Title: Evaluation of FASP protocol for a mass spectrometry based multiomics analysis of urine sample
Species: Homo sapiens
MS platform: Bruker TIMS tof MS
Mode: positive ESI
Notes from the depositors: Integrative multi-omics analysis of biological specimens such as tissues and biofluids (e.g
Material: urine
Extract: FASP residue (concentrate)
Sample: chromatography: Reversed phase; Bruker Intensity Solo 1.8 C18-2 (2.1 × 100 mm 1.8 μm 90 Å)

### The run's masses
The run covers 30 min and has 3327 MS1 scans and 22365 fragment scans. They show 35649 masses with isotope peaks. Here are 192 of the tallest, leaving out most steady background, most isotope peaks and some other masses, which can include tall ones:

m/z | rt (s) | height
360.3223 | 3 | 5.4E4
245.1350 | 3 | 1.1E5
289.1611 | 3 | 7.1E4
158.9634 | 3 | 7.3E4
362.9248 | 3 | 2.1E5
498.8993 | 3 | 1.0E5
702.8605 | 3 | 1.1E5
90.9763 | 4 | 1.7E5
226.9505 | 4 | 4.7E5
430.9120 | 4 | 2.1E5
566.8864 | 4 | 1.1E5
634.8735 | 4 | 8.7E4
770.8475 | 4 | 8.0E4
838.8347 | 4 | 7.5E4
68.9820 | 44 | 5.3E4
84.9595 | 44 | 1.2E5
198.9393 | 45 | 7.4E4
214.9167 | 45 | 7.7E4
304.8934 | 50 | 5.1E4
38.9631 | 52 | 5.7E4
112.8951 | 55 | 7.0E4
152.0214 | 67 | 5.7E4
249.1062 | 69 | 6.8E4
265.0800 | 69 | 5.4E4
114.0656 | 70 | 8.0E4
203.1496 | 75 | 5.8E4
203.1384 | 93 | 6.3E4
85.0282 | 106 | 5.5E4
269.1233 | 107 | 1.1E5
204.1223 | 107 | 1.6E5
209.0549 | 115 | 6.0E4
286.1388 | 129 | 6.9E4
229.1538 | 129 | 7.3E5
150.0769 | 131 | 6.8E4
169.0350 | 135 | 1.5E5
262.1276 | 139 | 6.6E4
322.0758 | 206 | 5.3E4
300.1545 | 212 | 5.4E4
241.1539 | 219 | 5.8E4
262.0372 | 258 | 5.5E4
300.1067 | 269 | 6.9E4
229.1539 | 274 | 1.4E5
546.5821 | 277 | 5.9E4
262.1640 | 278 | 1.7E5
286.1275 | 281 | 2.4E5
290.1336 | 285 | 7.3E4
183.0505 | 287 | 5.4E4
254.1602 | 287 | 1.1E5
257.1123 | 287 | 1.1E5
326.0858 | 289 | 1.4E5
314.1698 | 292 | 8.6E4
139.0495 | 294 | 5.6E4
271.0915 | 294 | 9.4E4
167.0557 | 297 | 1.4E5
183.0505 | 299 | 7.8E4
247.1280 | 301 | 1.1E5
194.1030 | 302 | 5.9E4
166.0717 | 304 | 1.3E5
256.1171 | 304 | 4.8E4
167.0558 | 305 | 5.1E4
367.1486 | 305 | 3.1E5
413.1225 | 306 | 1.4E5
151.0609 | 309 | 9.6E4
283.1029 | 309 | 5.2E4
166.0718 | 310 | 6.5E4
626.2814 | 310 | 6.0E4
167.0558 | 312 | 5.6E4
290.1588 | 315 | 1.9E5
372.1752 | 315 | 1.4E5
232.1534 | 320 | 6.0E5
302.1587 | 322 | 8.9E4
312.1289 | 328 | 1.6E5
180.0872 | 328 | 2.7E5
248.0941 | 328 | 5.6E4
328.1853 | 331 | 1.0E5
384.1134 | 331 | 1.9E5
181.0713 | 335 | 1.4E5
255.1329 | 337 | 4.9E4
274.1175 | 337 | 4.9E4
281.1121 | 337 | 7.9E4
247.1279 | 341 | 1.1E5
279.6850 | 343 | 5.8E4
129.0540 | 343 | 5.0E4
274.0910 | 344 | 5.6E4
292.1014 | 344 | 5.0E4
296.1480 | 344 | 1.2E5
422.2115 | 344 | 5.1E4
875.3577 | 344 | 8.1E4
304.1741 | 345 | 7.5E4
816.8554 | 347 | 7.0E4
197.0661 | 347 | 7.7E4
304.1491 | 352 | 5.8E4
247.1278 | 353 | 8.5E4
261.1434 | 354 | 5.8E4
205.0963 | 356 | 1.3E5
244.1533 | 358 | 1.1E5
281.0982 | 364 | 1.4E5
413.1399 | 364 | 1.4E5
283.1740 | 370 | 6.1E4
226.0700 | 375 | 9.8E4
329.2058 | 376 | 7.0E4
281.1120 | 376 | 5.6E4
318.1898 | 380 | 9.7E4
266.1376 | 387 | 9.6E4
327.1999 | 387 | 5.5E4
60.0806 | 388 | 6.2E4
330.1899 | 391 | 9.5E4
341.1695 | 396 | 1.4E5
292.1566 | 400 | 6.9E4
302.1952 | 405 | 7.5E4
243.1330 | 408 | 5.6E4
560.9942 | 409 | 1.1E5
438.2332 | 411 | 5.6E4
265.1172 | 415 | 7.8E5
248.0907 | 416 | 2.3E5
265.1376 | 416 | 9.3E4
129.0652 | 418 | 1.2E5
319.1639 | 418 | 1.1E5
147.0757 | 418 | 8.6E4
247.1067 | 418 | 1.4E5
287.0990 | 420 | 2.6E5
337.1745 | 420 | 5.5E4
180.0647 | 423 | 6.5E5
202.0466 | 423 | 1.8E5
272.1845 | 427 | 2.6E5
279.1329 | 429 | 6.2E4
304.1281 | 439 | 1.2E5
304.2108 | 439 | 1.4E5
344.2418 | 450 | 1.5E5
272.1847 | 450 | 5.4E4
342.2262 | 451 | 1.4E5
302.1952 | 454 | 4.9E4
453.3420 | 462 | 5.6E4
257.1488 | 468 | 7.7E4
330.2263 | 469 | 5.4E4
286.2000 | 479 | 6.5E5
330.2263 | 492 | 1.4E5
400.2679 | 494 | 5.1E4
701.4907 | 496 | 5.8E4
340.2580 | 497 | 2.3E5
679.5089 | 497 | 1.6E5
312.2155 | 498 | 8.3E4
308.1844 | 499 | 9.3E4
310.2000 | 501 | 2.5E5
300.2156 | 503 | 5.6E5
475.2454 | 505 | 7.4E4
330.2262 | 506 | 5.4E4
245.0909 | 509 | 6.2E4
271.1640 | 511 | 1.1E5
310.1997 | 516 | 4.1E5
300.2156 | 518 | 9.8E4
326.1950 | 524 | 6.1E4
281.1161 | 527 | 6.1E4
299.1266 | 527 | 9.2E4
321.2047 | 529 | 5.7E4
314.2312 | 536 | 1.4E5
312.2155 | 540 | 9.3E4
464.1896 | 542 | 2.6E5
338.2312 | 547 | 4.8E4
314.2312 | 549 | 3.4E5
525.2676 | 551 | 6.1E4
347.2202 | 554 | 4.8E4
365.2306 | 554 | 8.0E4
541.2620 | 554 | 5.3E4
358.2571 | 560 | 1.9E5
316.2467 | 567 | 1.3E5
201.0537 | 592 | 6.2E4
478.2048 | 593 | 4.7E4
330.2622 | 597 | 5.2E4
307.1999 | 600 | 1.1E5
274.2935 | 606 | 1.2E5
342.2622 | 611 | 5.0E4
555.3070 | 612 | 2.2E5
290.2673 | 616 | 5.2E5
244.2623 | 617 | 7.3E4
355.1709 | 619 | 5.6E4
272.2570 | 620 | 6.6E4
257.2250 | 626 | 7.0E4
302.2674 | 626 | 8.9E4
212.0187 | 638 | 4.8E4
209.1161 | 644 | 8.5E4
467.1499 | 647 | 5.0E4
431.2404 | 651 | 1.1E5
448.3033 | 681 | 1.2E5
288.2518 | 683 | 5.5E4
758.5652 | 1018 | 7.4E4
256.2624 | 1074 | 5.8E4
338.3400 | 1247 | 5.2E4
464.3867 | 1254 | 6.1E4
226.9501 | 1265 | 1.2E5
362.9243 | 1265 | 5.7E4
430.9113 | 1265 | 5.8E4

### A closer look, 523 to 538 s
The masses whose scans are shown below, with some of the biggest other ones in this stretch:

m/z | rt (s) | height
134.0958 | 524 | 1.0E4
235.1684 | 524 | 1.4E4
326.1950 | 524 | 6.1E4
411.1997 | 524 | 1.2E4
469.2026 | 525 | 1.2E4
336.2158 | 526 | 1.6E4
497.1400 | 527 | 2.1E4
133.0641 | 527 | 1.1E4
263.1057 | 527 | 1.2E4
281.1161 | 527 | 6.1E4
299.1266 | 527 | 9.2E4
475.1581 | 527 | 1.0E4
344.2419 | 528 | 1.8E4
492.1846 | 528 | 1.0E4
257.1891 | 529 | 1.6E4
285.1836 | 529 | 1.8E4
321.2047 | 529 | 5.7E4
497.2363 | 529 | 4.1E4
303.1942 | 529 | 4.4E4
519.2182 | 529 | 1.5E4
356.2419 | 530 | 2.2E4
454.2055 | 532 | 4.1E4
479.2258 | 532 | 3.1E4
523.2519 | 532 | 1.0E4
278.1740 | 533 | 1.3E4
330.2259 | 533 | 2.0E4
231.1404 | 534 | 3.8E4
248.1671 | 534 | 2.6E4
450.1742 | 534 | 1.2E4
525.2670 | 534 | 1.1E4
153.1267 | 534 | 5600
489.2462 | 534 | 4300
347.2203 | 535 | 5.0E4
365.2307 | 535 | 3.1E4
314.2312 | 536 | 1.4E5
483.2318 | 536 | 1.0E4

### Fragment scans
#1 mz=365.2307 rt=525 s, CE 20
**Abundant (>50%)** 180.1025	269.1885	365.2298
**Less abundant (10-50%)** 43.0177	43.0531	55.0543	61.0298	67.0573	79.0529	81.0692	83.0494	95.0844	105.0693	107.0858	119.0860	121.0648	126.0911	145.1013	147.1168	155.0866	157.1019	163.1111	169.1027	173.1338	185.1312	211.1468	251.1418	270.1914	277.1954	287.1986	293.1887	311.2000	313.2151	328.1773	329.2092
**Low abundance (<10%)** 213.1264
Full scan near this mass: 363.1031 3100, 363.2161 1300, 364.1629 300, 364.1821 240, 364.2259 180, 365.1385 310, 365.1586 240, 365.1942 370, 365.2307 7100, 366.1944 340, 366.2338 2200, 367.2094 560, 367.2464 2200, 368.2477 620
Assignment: Composition C21H33O5+; not identified further.
Candidates for C21H32O5 [M+H]+, with the chance of each: Tetrahydrocortisone, CC12CCC(O)CC1CCC1C2C(=O)CC2(C)C1CCC2(O)C(=O)CO: 0.24; COC(=O)C1(C)CCCC2(C)C1CCC13CC(CCC12)C(O)(CO)C3=O: 0.07; COC(=O)C1CCC2C3CCC4C(O)C(O)CCC4(C)C3C(=O)CC12C: 0.07; CC12CC(=O)C(O)CC1CCC1C2CCC2(C)C1CCC2(O)C(=O)CO: 0.06; not listed: 0.56

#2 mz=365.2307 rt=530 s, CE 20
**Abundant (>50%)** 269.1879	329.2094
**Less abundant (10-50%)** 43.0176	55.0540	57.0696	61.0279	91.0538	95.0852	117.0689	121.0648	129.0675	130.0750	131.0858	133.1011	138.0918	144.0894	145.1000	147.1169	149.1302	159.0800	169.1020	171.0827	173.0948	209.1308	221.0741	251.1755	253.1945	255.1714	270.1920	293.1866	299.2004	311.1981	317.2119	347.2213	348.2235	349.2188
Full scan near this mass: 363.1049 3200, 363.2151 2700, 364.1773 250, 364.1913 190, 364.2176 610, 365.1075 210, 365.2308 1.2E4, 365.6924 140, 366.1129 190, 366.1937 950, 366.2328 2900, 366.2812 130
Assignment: Composition C21H33O5+; not identified further.

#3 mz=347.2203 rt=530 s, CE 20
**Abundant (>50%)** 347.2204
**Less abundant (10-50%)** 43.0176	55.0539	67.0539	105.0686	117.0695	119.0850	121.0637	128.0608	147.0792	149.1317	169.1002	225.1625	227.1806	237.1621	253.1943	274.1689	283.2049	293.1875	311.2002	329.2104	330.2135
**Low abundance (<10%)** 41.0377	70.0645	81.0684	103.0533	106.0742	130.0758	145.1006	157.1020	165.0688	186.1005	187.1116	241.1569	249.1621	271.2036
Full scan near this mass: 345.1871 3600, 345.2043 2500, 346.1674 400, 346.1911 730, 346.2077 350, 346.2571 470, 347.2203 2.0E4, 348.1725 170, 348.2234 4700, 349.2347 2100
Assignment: Elutes with scan 2, whose fragments include this mass, so it may be a piece broken off in the ion source. From this scan alone: Precursor ion composition C21H31O4+; no structure assigned.

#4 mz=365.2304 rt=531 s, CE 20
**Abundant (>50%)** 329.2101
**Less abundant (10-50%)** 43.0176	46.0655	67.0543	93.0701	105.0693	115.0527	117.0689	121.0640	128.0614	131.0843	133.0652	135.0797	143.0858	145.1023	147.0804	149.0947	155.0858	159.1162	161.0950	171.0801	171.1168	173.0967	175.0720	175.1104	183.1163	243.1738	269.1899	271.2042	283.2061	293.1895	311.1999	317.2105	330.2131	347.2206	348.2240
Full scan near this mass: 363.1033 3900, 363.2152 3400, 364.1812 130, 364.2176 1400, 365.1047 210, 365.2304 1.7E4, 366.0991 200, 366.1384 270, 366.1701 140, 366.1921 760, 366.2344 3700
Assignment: Losses from the precursor: H2O to 347.2206, 2 H2O to 329.2101, 3 H2O to 311.1999. [M+H]+ of C21H32O5; probably Tetrahydrocortisone, CC12CCC(O)CC1CCC1C2C(=O)CC2(C)C1CCC2(O)C(=O)CO or a near isomer.
Candidates for C21H32O5 [M+H]+, with the chance of each: Tetrahydrocortisone, CC12CCC(O)CC1CCC1C2C(=O)CC2(C)C1CCC2(O)C(=O)CO: 0.49; 18-Hydroxy-11-dehydrotetrahydrocorticosterone, CC12CCC(O)CC1CCC1C2C(=O)CC2(CO)C(C(=O)CO)CCC12: 0.16; CC12C(=O)CC(O)CC1CCC1C2CCC2(C)C1CCC2(O)C(=O)CO: 0.10; CCC1=CC(=O)CCC1(C)C1CC2CCC(O)(C(=O)CO)C2(C)CC1O: 0.04; CC12CC(=O)C(O)CC1CCC1C2CCC2(C)C1CCC2(O)C(=O)CO: 0.03; not listed: 0.18

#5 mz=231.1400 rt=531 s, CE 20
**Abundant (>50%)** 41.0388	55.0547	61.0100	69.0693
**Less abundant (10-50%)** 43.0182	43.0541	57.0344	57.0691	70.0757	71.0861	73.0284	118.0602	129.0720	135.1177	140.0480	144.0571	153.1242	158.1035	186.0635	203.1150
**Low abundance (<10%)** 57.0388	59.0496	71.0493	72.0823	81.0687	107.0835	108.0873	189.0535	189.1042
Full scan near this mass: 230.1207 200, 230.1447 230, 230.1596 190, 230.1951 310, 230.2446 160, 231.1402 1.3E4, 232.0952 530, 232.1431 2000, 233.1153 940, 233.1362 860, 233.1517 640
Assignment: Composition C12H23O2S+; not identified further.

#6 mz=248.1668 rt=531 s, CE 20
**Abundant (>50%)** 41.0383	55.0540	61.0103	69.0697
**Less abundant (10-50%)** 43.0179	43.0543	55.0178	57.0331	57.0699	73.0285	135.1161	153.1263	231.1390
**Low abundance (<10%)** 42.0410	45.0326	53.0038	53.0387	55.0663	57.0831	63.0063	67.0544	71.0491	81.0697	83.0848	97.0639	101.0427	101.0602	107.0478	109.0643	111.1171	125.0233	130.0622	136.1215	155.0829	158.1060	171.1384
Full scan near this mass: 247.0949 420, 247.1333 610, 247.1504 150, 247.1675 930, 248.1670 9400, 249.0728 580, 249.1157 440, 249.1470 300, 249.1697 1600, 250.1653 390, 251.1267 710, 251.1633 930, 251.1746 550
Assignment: Best ion formula, uncertain: C12H26NO2S+.

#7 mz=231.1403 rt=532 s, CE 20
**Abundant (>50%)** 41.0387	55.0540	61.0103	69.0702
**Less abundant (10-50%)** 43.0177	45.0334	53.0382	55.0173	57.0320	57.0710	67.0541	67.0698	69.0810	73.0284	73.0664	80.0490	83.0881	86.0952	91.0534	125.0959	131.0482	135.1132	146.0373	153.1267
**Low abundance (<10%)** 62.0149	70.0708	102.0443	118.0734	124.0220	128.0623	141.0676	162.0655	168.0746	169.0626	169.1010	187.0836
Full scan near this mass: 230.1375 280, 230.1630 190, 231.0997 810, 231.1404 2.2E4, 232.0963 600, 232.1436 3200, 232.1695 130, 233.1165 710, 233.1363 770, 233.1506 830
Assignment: Precursor ion composition C12H23O2S+; no structure assigned.

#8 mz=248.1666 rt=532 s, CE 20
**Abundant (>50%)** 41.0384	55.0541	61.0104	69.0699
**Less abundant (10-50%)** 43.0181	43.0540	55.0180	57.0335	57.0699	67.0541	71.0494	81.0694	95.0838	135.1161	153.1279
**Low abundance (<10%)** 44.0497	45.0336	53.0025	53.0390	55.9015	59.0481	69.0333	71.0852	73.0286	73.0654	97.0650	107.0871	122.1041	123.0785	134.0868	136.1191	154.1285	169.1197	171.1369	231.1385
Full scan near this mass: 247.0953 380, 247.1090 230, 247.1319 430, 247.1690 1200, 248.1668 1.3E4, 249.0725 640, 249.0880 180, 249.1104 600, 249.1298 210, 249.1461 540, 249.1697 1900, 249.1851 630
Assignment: Best ion formula, uncertain: C12H26NO2S+.

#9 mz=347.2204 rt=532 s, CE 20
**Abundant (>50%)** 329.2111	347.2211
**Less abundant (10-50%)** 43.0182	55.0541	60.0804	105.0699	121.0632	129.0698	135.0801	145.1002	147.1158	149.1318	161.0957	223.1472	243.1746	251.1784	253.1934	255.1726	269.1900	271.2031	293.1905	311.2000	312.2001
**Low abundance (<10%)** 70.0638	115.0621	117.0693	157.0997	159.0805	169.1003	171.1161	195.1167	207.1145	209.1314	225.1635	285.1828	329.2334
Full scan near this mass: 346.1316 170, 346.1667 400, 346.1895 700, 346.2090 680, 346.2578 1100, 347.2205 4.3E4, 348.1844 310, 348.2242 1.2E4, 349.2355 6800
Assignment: Appears at about the same time as scan 4, whose fragments include this mass, so it may be a piece formed before the scan. Without that clue: Ion C21H31O4+, likely [M+H]+ of C21H30O4; structure open. Likely class: Steroids and steroid derivatives.

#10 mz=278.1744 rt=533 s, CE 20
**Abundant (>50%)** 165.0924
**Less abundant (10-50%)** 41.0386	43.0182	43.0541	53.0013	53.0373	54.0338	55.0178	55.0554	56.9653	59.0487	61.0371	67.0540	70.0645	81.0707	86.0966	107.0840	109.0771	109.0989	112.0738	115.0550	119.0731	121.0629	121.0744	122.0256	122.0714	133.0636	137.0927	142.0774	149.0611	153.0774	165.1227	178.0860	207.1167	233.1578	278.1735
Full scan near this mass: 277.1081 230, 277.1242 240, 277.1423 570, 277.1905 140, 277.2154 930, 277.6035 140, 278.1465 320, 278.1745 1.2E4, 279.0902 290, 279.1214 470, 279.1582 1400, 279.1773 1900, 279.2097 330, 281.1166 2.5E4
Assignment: Best ion formula, uncertain: C16H24NO3+. A better scan would help confirm this.

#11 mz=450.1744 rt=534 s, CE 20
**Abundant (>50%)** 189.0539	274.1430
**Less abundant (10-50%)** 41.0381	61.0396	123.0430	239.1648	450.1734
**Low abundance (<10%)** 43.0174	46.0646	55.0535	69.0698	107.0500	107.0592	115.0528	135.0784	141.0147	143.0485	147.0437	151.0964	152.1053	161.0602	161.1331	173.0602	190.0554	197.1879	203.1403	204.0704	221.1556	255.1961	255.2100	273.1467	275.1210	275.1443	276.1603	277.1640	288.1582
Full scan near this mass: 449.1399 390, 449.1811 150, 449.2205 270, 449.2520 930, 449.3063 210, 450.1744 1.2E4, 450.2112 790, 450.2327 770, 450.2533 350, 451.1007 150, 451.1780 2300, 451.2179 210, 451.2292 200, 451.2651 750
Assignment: Losses from the precursor: C6H8O6 to 274.1430. Best ion formula, uncertain: C22H28NO9+.
Candidates for C22H27NO9 [M+H]+, with the chance of each: O=C(O)C1OC(Oc2cc(C=CC=CC(=O)N3CCCCC3)ccc2O)C(O)C(O)C1O: 0.05; O=C(O)C1OC(Oc2ccc3c4c2OC2C(O)CCC5C(C3)NCCC452)C(O)C(O)C1O: 0.04; CN1CCC23C=CC(O)CC2Oc2c(OC4OC(C(=O)O)C(O)C(O)C4O)ccc(c23)C1: 0.03; not listed: 0.88

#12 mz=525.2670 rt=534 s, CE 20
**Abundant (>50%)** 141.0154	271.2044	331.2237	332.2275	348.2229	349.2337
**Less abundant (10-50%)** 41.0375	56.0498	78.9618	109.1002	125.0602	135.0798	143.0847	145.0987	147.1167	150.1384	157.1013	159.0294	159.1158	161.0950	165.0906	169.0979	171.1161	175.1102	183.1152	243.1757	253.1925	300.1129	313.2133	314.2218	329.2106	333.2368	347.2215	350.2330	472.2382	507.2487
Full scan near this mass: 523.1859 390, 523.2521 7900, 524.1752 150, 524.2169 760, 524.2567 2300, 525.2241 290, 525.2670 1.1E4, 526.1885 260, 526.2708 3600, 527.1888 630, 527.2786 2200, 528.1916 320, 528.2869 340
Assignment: By mass alone: 171.1161 C13H15+, 159.1158 C12H15+, 143.0847 C11H11+, 135.0798 C9H11O+, 109.1002 C8H13+. No confident formula. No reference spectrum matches.

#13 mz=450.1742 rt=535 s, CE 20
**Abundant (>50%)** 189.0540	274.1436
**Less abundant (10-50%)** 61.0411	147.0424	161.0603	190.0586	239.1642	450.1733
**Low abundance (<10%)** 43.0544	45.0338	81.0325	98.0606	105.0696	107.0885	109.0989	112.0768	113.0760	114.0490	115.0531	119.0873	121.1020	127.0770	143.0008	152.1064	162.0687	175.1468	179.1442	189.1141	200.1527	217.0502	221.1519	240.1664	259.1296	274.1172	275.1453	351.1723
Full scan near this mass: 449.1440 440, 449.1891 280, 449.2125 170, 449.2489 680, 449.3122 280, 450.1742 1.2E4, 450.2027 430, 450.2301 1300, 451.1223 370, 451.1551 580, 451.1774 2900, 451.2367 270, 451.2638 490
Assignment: Losses from the precursor: C6H8O6 to 274.1436. Best ion formula, uncertain: C22H28NO9+.
Candidates for C22H27NO9 [M+H]+, with the chance of each: O=C(O)C1OC(Oc2ccc3c4c2OC2C(O)CCC5C(C3)NCCC452)C(O)C(O)C1O: 0.07; O=C(O)C1OC(Oc2cc(C=CC=CC(=O)N3CCCCC3)ccc2O)C(O)C(O)C1O: 0.07; CN1CCC23C=CC(O)CC2Oc2c(OC4OC(C(=O)O)C(O)C(O)C4O)ccc(c23)C1: 0.05; not listed: 0.81

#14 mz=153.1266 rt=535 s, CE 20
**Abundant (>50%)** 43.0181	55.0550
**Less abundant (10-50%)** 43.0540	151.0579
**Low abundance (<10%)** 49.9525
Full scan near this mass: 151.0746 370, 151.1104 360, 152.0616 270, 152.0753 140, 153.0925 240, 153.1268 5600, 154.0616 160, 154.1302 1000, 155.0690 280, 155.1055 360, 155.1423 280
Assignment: Elutes with scan 6, whose fragments include this mass, so it may be a piece formed before the scan. From this scan alone: Composition C10H17O+; not identified further. May be an in-source fragment.

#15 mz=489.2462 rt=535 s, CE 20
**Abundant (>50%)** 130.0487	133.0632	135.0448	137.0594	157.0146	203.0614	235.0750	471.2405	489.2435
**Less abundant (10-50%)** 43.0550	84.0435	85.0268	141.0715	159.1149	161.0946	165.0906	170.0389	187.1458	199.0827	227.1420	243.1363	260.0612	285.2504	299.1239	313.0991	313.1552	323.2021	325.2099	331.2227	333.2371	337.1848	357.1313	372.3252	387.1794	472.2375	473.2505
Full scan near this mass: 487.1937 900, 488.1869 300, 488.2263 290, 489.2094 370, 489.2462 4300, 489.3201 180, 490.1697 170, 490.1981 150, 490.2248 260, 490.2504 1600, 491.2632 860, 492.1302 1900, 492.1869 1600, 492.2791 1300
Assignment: Best ion formula, uncertain: C27H37O8+. May be an in-source fragment.

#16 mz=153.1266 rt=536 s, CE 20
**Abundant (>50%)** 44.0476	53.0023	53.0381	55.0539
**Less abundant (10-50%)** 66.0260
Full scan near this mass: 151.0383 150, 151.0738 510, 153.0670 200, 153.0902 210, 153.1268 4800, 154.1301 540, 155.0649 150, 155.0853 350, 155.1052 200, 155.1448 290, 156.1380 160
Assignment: Comes out with scan 6, which has this ion among its fragments, so it may be a piece formed before the scan. From this scan alone: Composition C10H17O+; not identified further.

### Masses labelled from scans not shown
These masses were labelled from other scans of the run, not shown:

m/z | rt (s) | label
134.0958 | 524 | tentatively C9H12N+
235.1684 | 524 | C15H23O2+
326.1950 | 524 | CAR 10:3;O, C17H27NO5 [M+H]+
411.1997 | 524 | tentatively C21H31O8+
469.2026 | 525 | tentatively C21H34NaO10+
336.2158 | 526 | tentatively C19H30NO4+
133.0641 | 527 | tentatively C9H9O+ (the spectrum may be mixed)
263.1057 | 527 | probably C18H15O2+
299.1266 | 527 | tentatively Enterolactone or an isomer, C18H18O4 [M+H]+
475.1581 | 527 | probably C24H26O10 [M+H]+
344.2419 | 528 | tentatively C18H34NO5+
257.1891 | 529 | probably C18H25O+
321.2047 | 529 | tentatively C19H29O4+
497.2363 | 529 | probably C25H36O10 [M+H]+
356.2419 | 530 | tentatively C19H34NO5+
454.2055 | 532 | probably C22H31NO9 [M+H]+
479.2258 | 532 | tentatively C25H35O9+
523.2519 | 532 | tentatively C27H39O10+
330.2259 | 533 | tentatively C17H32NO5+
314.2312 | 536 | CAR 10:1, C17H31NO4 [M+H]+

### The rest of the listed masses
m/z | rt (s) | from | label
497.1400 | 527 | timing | probably [M+Na]+ of the molecule that gives 475.1581 (C24H26O10)
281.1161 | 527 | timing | probably [M+H-H2O]+ of the molecule that gives 299.1266 (tentatively Enterolactone or an isomer)
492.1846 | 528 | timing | probably [M+NH4]+ of the molecule that gives 475.1581 (C24H26O10)
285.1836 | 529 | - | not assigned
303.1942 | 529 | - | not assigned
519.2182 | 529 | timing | probably [M+Na]+ of the molecule that gives 497.2363 (C25H36O10)
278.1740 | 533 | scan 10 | tentatively C16H24NO3+
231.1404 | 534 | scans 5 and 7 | C12H23O2S+
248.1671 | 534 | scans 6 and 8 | tentatively C12H26NO2S+
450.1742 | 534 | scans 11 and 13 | tentatively C22H28NO9+
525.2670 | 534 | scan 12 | not assigned
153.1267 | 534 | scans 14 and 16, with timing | C10H17O+, probably an in-source fragment of the molecule that gives 248.1671 (tentatively C12H26NO2S+)
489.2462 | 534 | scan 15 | tentatively C27H37O8+
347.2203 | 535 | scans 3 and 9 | probably C21H30O4 [M+H]+
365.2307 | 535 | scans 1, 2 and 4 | likely Tetrahydrocortisone or an isomer, C21H32O5 [M+H]+
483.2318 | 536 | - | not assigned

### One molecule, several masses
- At 527 s, 2 masses probably come from one molecule, tentatively Enterolactone or an isomer (C18H18O4): 299.1266 [M+H]+ and 281.1161 [M+H-H2O]+.
- At 527 s, 3 masses probably come from one molecule, C24H26O10: 475.1581 [M+H]+, 497.1400 [M+Na]+ and 492.1846 [M+NH4]+.
- At 529 s, 2 masses probably come from one molecule, C25H36O10: 497.2363 [M+H]+ and 519.2182 [M+Na]+.